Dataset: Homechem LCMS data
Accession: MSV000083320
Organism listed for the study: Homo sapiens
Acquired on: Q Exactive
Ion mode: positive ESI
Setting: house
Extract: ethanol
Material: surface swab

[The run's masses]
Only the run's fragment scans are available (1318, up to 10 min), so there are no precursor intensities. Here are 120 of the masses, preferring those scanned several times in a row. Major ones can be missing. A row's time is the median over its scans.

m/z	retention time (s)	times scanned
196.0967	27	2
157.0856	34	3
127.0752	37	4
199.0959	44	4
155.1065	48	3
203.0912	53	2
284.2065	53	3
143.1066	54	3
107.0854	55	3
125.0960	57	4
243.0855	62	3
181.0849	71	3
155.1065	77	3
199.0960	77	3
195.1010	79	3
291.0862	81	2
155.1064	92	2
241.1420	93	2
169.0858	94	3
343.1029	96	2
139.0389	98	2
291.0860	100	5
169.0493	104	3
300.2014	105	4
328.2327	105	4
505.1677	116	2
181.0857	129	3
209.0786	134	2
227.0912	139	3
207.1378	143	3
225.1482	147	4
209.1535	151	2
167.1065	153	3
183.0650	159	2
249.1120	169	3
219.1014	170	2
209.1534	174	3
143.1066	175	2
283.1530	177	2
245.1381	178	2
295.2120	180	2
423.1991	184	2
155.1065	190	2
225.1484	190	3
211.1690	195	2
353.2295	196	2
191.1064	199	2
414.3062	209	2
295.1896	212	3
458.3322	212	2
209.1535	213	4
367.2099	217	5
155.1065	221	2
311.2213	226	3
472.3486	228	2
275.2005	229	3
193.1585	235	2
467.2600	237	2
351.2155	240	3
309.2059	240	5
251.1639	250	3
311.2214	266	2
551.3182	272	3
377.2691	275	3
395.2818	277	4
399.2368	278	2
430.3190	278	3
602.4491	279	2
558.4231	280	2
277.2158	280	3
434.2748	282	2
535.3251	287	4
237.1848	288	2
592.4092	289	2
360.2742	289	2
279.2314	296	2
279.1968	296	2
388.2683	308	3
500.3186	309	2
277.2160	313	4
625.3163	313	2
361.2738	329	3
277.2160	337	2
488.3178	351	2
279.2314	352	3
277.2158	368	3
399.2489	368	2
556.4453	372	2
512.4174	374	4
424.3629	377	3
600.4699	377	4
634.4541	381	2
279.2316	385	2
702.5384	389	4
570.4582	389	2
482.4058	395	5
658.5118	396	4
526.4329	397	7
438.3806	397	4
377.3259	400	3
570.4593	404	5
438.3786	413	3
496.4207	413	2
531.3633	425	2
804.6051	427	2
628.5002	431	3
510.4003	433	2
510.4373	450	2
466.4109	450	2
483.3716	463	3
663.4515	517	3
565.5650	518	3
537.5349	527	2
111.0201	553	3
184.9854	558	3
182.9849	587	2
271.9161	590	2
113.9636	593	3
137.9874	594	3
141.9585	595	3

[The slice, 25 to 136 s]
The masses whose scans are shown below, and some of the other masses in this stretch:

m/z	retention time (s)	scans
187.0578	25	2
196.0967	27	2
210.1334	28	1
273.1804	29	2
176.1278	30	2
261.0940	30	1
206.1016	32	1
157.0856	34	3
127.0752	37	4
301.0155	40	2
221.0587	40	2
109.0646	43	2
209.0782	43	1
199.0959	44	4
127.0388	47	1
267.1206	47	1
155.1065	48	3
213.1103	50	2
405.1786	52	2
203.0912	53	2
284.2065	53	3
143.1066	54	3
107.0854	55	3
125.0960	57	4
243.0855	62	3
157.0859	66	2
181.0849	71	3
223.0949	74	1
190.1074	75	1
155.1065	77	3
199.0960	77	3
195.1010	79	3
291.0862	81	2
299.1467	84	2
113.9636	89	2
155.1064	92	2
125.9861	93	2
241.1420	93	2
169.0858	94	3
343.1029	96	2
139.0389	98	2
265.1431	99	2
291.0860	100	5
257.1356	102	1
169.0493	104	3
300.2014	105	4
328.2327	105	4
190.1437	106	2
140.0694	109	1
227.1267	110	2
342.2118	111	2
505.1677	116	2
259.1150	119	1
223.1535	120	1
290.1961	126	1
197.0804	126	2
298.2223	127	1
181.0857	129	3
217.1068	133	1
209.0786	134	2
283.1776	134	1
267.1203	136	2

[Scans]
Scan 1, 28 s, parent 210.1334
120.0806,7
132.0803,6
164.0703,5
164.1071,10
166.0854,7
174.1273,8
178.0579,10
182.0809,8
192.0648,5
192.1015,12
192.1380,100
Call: Ion formula C8H20NO5+; adduct and structure open. Another ion of the same compound would help confirm this. Some main peaks are unassigned, so the spectrum may be mixed.

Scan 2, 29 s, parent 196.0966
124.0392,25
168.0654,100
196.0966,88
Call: Ion C10H14NO3+, likely [M]+ of C10H14NO3; structure open. (p = 0.84).
Candidates for C10H14NO3 [M]+, with the chance of each:
- CCOC(=O)c1ccc[n+](CCO)c1 (in silico): 17%
- CCOC(=O)c1cc[n+](CCO)cc1 (in silico): 4%
- other: 79%
Assigned peaks:
- m/z 196.0966 C10H14NO3+ (precursor)
- m/z 168.0654 C8H10NO3+
- m/z 124.0392 C6H6NO2+

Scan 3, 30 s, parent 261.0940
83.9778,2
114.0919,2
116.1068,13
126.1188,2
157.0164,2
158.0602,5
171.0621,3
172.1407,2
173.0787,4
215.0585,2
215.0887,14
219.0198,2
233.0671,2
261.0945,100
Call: Neutral losses: CH2O2 to 215.0887.

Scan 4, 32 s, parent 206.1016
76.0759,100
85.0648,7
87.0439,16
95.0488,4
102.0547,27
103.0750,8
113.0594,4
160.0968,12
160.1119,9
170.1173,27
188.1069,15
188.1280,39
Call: Ion formula probably C8H16NO5+. (p = 0.51).
Assigned peaks:
- m/z 160.0968 C7H14NO3+
- m/z 113.0594 C6H9O2+
- m/z 103.0750 C5H11O2+
- m/z 102.0547 C4H8NO2+
- m/z 95.0488 C6H7O+
- m/z 87.0439 C4H7O2+
- m/z 85.0648 C5H9O+
- m/z 76.0759 C3H10NO+

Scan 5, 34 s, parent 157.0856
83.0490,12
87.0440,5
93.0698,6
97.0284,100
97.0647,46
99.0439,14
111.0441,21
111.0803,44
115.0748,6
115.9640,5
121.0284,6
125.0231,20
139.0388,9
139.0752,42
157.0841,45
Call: Ion formula C8H13O3+; adduct and structure open. (p = 1.00).
Assigned peaks:
- m/z 157.0841 C8H13O3+ (precursor)
- m/z 139.0752 C8H11O2+
- m/z 115.0748 C6H11O2+
- m/z 111.0803 C7H11O+
- m/z 111.0441 C6H7O2+
- m/z 99.0439 C5H7O2+
- m/z 97.0647 C6H9O+
- m/z 97.0284 C5H5O2+
- m/z 93.0698 C7H9+
- m/z 87.0440 C4H7O2+
- m/z 83.0490 C5H7O+

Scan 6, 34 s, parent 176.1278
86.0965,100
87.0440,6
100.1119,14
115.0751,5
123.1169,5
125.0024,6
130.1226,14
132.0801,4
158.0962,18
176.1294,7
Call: Ion C8H18NO3+, likely [M+H]+ of C8H17NO3; structure open. (p = 0.97). Class: Carboxylic acids and derivatives.
Candidates for C8H17NO3 [M+H]+, with the chance of each:
- 2-hydroxyethyl 2-amino-4-methylpentanoate, CC(C)CC(N)C(=O)OCCO: 7%
- 2-(2-hydroxyethylamino)-4-methylpentanoic acid, CC(C)CC(NCCO)C(=O)O: 6%
- other: 87%
Assigned peaks:
- m/z 176.1294 C8H18NO3+ (precursor)
- m/z 130.1226 C7H16NO+
- m/z 115.0751 C6H11O2+
- m/z 100.1119 C6H14N+
- m/z 87.0440 C4H7O2+
- m/z 86.0965 C5H12N+

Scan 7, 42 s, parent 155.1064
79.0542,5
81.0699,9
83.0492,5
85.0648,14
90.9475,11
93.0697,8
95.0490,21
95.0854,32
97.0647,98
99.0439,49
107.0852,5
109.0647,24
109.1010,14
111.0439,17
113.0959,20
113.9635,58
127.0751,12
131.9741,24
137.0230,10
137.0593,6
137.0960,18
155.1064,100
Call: Ion C9H15O2+, likely [M+H]+ of C9H14O2; structure open. (p = 0.85).
Assigned peaks:
- m/z 155.1064 C9H15O2+ (precursor)
- m/z 137.0960 C9H13O+
- m/z 127.0751 C7H11O2+
- m/z 113.0959 C7H13O+
- m/z 111.0439 C6H7O2+
- m/z 109.1010 C8H13+
- m/z 109.0647 C7H9O+
- m/z 107.0852 C8H11+
- m/z 99.0439 C5H7O2+
- m/z 97.0647 C6H9O+
- m/z 95.0854 C7H11+
- m/z 95.0490 C6H7O+
- m/z 93.0697 C7H9+
- m/z 85.0648 C5H9O+
- m/z 83.0492 C5H7O+
- m/z 81.0699 C6H9+
- m/z 79.0542 C6H7+

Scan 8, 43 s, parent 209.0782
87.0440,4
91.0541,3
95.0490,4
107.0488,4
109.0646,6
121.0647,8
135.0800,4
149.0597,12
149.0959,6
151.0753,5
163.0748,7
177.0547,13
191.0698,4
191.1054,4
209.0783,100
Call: Ion C9H14NaO4+, likely [M+Na]+ of C9H14O4; structure open. Another ion of the same compound would help confirm this. (p = 0.89).
Assigned peaks:
- m/z 209.0783 C9H14NaO4+ (precursor)
- m/z 151.0753 C9H11O2+
- m/z 149.0597 C9H9O2+
- m/z 135.0800 C9H11O+
- m/z 121.0647 C8H9O+
- m/z 109.0646 C7H9O+
- m/z 107.0488 C7H7O+
- m/z 95.0490 C6H7O+
- m/z 91.0541 C7H7+
- m/z 87.0440 C4H7O2+

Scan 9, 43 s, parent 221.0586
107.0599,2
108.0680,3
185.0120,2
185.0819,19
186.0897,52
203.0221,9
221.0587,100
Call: Ion C10H10ClN4+, likely [M+H]+ of C10H9ClN4; structure open. A better scan would help confirm this. (p = 0.91).
Candidates for C10H9ClN4 [M+H]+, with the chance of each:
- 4-N-(6-chloropyridazin-3-yl)benzene-1,4-diamine, Nc1ccc(Nc2ccc(Cl)nn2)cc1: 26%
- 4-N-(5-chloropyrimidin-2-yl)benzene-1,4-diamine, Nc1ccc(Nc2ncc(Cl)cn2)cc1: 4%
- Nc1ccc(Nc2nccc(Cl)n2)cc1 (in silico): 3%
- other: 67%
Assigned peaks:
- m/z 221.0587 C10H10ClN4+ (precursor)
- m/z 186.0897 C10H10N4+•
- m/z 185.0819 C10H9N4+
- m/z 107.0599 C6H7N2+

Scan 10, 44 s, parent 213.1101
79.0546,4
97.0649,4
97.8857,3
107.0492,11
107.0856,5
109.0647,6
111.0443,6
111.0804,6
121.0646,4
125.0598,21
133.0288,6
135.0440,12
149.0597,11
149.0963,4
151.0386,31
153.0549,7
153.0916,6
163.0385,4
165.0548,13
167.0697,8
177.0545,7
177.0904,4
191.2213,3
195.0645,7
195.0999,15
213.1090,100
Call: Ion formula probably C9H18NaO4+. This spectrum alone may not be enough to confirm it.

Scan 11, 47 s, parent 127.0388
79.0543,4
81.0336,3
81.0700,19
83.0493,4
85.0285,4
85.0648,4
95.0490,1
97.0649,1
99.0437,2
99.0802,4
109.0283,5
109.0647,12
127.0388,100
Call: Ion formula probably C6H7O3+. This spectrum alone may not be enough to confirm it.

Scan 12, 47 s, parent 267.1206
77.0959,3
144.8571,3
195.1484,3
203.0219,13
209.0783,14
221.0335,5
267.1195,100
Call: Ion formula probably C12H20NaO5+. A better scan would help confirm this.

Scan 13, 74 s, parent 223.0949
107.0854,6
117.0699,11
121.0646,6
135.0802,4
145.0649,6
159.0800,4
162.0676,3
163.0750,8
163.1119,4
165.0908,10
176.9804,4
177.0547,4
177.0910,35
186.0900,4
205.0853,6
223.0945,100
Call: Ion formula probably C10H16NaO4+. A better scan would help confirm this.

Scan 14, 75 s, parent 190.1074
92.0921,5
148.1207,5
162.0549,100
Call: Ion formula probably C8H16NO4+. Some main peaks are unassigned, so the spectrum may be mixed.

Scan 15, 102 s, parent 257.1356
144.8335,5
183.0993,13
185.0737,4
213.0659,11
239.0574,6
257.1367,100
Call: Ion formula C11H22NaO5+; adduct and structure open. A better scan would help confirm this.

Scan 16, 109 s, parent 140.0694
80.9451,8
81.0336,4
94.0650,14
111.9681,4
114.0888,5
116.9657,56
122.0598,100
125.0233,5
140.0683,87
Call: Neutral losses: H2O to 122.0598, CH2O2 to 94.0650. Fragments with one fitting formula: 122.0598 C7H8NO+, 94.0650 C6H8N+.

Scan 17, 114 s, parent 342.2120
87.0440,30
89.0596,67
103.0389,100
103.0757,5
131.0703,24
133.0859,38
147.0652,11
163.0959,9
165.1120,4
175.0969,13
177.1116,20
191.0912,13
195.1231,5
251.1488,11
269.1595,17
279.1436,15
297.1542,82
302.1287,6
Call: [M+NH4]+ of C14H28O8; a weak lead is CCOC(=O)COCCOCCOCCOCCOCCO or something close to it. (p = 0.51).
Candidates for C14H28O8 [M+NH4]+, with the chance of each:
- CCOC(=O)COCCOCCOCCOCCOCCO: 42%
- other: 58%
Assigned peaks:
- m/z 297.1542 C12H25O8+
- m/z 279.1436 C12H23O7+
- m/z 269.1595 C11H25O7+
- m/z 251.1488 C11H23O6+
- m/z 195.1231 C8H19O5+
- m/z 177.1116 C8H17O4+
- m/z 175.0969 C8H15O4+
- m/z 165.1120 C7H17O4+
- m/z 163.0959 C7H15O4+
- m/z 147.0652 C6H11O4+
- m/z 133.0859 C6H13O3+
- m/z 131.0703 C6H11O3+
- m/z 103.0757 C5H11O2+
- m/z 103.0389 C4H7O3+
- m/z 89.0596 C4H9O2+
- m/z 87.0440 C4H7O2+

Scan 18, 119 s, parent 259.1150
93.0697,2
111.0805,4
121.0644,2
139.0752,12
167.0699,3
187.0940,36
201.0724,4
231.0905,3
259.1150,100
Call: Ion formula probably C10H20NaO6+. Another ion of the same compound would help confirm this. (p = 0.82).
Assigned peaks:
- m/z 259.1150 C10H20NaO6+ (precursor)
- m/z 201.0724 C7H14NaO5+
- m/z 187.0940 C7H16NaO4+
- m/z 167.0699 C9H11O3+
- m/z 139.0752 C8H11O2+
- m/z 121.0644 C8H9O+
- m/z 111.0805 C7H11O+
- m/z 93.0697 C7H9+

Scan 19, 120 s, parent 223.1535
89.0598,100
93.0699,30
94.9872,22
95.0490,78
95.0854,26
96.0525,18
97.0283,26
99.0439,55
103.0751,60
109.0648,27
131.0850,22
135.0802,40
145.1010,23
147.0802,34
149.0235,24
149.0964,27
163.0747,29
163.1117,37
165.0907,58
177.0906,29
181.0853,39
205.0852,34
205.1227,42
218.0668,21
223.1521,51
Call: Ion C10H23O5+, likely [M+H]+ of C10H22O5; structure open.

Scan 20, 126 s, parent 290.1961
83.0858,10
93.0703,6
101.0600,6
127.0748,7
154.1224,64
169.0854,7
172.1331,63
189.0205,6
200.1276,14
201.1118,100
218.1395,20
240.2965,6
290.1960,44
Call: Ion C14H28NO5+, likely [M+H]+ of C14H27NO5; structure open. (p = 0.77). Class: Carboxylic acids and derivatives.
Assigned peaks:
- m/z 290.1960 C14H28NO5+ (precursor)
- m/z 218.1395 C10H20NO4+
- m/z 201.1118 C10H17O4+
- m/z 200.1276 C10H18NO3+
- m/z 172.1331 C9H18NO2+
- m/z 154.1224 C9H16NO+
- m/z 127.0748 C7H11O2+
- m/z 101.0600 C5H9O2+
- m/z 93.0703 C7H9+
- m/z 83.0858 C6H11+

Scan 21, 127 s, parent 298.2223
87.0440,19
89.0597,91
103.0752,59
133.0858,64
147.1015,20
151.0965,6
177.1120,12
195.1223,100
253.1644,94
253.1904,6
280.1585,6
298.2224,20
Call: Ion formula probably C13H32NO6+. (p = 0.61).
Assigned peaks:
- m/z 298.2224 C13H32NO6+ (precursor)
- m/z 253.1644 C11H25O6+
- m/z 195.1223 C8H19O5+
- m/z 151.0965 C6H15O4+
- m/z 147.1015 C7H15O3+
- m/z 133.0858 C6H13O3+
- m/z 103.0752 C5H11O2+
- m/z 89.0597 C4H9O2+
- m/z 87.0440 C4H7O2+

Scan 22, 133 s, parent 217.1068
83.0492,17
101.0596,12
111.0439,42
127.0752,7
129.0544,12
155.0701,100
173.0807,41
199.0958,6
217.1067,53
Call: Tentatively Lactone G (AA-DEG), O=C1CCCCC(=O)OCCOCCO1 (C10H16O5, [M+H]+). (p = 0.55).
Candidates for C10H16O5 [M+H]+, with the chance of each:
- Lactone G (AA-DEG), O=C1CCCCC(=O)OCCOCCO1: 55%
- other: 45%
Assigned peaks:
- m/z 217.1067 C10H17O5+ (precursor)
- m/z 199.0958 C10H15O4+
- m/z 173.0807 C8H13O4+
- m/z 155.0701 C8H11O3+
- m/z 129.0544 C6H9O3+
- m/z 127.0752 C7H11O2+
- m/z 111.0439 C6H7O2+
- m/z 101.0596 C5H9O2+
- m/z 83.0492 C5H7O+

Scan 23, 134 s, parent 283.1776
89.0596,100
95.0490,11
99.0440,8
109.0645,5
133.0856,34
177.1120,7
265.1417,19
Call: Fragments with one fitting formula: 133.0856 C6H13O3+, 109.0645 C7H9O+, 95.0490 C6H7O+, 89.0596 C4H9O2+. Often a marker: 133.0856 (polyethylene glycol unit), 89.0596 (polyethylene glycol unit); isomers are possible.

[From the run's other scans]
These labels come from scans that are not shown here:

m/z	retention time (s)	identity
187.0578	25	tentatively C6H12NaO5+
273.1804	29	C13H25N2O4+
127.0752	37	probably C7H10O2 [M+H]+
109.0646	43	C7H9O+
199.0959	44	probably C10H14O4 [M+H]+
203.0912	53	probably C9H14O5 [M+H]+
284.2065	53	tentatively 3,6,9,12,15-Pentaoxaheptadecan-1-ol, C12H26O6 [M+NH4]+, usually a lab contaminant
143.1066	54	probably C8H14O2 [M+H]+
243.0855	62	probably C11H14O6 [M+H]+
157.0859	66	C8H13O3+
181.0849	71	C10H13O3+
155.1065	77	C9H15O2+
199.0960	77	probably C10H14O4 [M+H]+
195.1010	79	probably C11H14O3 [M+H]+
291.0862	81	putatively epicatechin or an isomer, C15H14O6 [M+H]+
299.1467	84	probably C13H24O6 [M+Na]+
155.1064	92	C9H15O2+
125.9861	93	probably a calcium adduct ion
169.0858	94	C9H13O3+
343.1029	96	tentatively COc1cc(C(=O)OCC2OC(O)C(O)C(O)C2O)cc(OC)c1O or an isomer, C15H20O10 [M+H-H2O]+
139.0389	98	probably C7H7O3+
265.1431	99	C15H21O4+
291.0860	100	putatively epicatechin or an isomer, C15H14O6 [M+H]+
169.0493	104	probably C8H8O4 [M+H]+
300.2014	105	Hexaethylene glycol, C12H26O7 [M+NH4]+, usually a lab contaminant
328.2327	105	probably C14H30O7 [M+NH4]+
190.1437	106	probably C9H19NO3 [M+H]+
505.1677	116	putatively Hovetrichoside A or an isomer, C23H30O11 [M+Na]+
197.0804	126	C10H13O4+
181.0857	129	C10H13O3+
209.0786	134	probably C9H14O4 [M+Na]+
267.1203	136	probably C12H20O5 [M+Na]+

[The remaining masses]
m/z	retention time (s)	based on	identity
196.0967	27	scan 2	probably C10H14NO3 [M]+
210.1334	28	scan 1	probably C8H20NO5+ (the spectrum may be mixed)
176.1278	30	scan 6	probably C8H17NO3 [M+H]+
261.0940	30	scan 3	not assigned
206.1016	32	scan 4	tentatively C8H16NO5+
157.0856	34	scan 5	C8H13O3+
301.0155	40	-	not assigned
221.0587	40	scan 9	probably C10H9ClN4 [M+H]+
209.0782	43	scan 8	probably C9H14O4 [M+Na]+
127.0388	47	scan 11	tentatively C6H7O3+
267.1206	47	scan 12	tentatively C12H20NaO5+
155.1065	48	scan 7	probably C9H14O2 [M+H]+
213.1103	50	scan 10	tentatively C9H18NaO4+
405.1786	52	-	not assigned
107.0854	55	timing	probably [M+H-2H2O]+ of the molecule that gives 143.1066 (C8H14O2)
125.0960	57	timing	probably [M+H-H2O]+ of the molecule that gives 143.1066 (C8H14O2)
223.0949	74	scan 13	tentatively C10H16NaO4+
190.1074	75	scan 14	tentatively C8H16NO4+ (the spectrum may be mixed)
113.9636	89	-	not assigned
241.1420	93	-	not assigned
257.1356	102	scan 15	probably C11H22NaO5+
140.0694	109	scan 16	not assigned
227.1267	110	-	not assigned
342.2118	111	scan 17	tentatively CCOC(=O)COCCOCCOCCOCCOCCO or an isomer, C14H28O8 [M+NH4]+, usually a lab contaminant
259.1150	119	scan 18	tentatively C10H20NaO6+
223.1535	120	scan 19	probably C10H22O5 [M+H]+
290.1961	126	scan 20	probably C14H27NO5 [M+H]+
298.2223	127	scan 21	tentatively C13H32NO6+
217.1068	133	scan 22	tentatively Lactone G (AA-DEG), C10H16O5 [M+H]+, usually a lab contaminant
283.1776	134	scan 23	not assigned

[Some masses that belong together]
- At 54 s, 3 masses probably come from one molecule, C8H14O2: 143.1066 [M+H]+, 125.0960 [M+H-H2O]+ and 107.0854 [M+H-2H2O]+.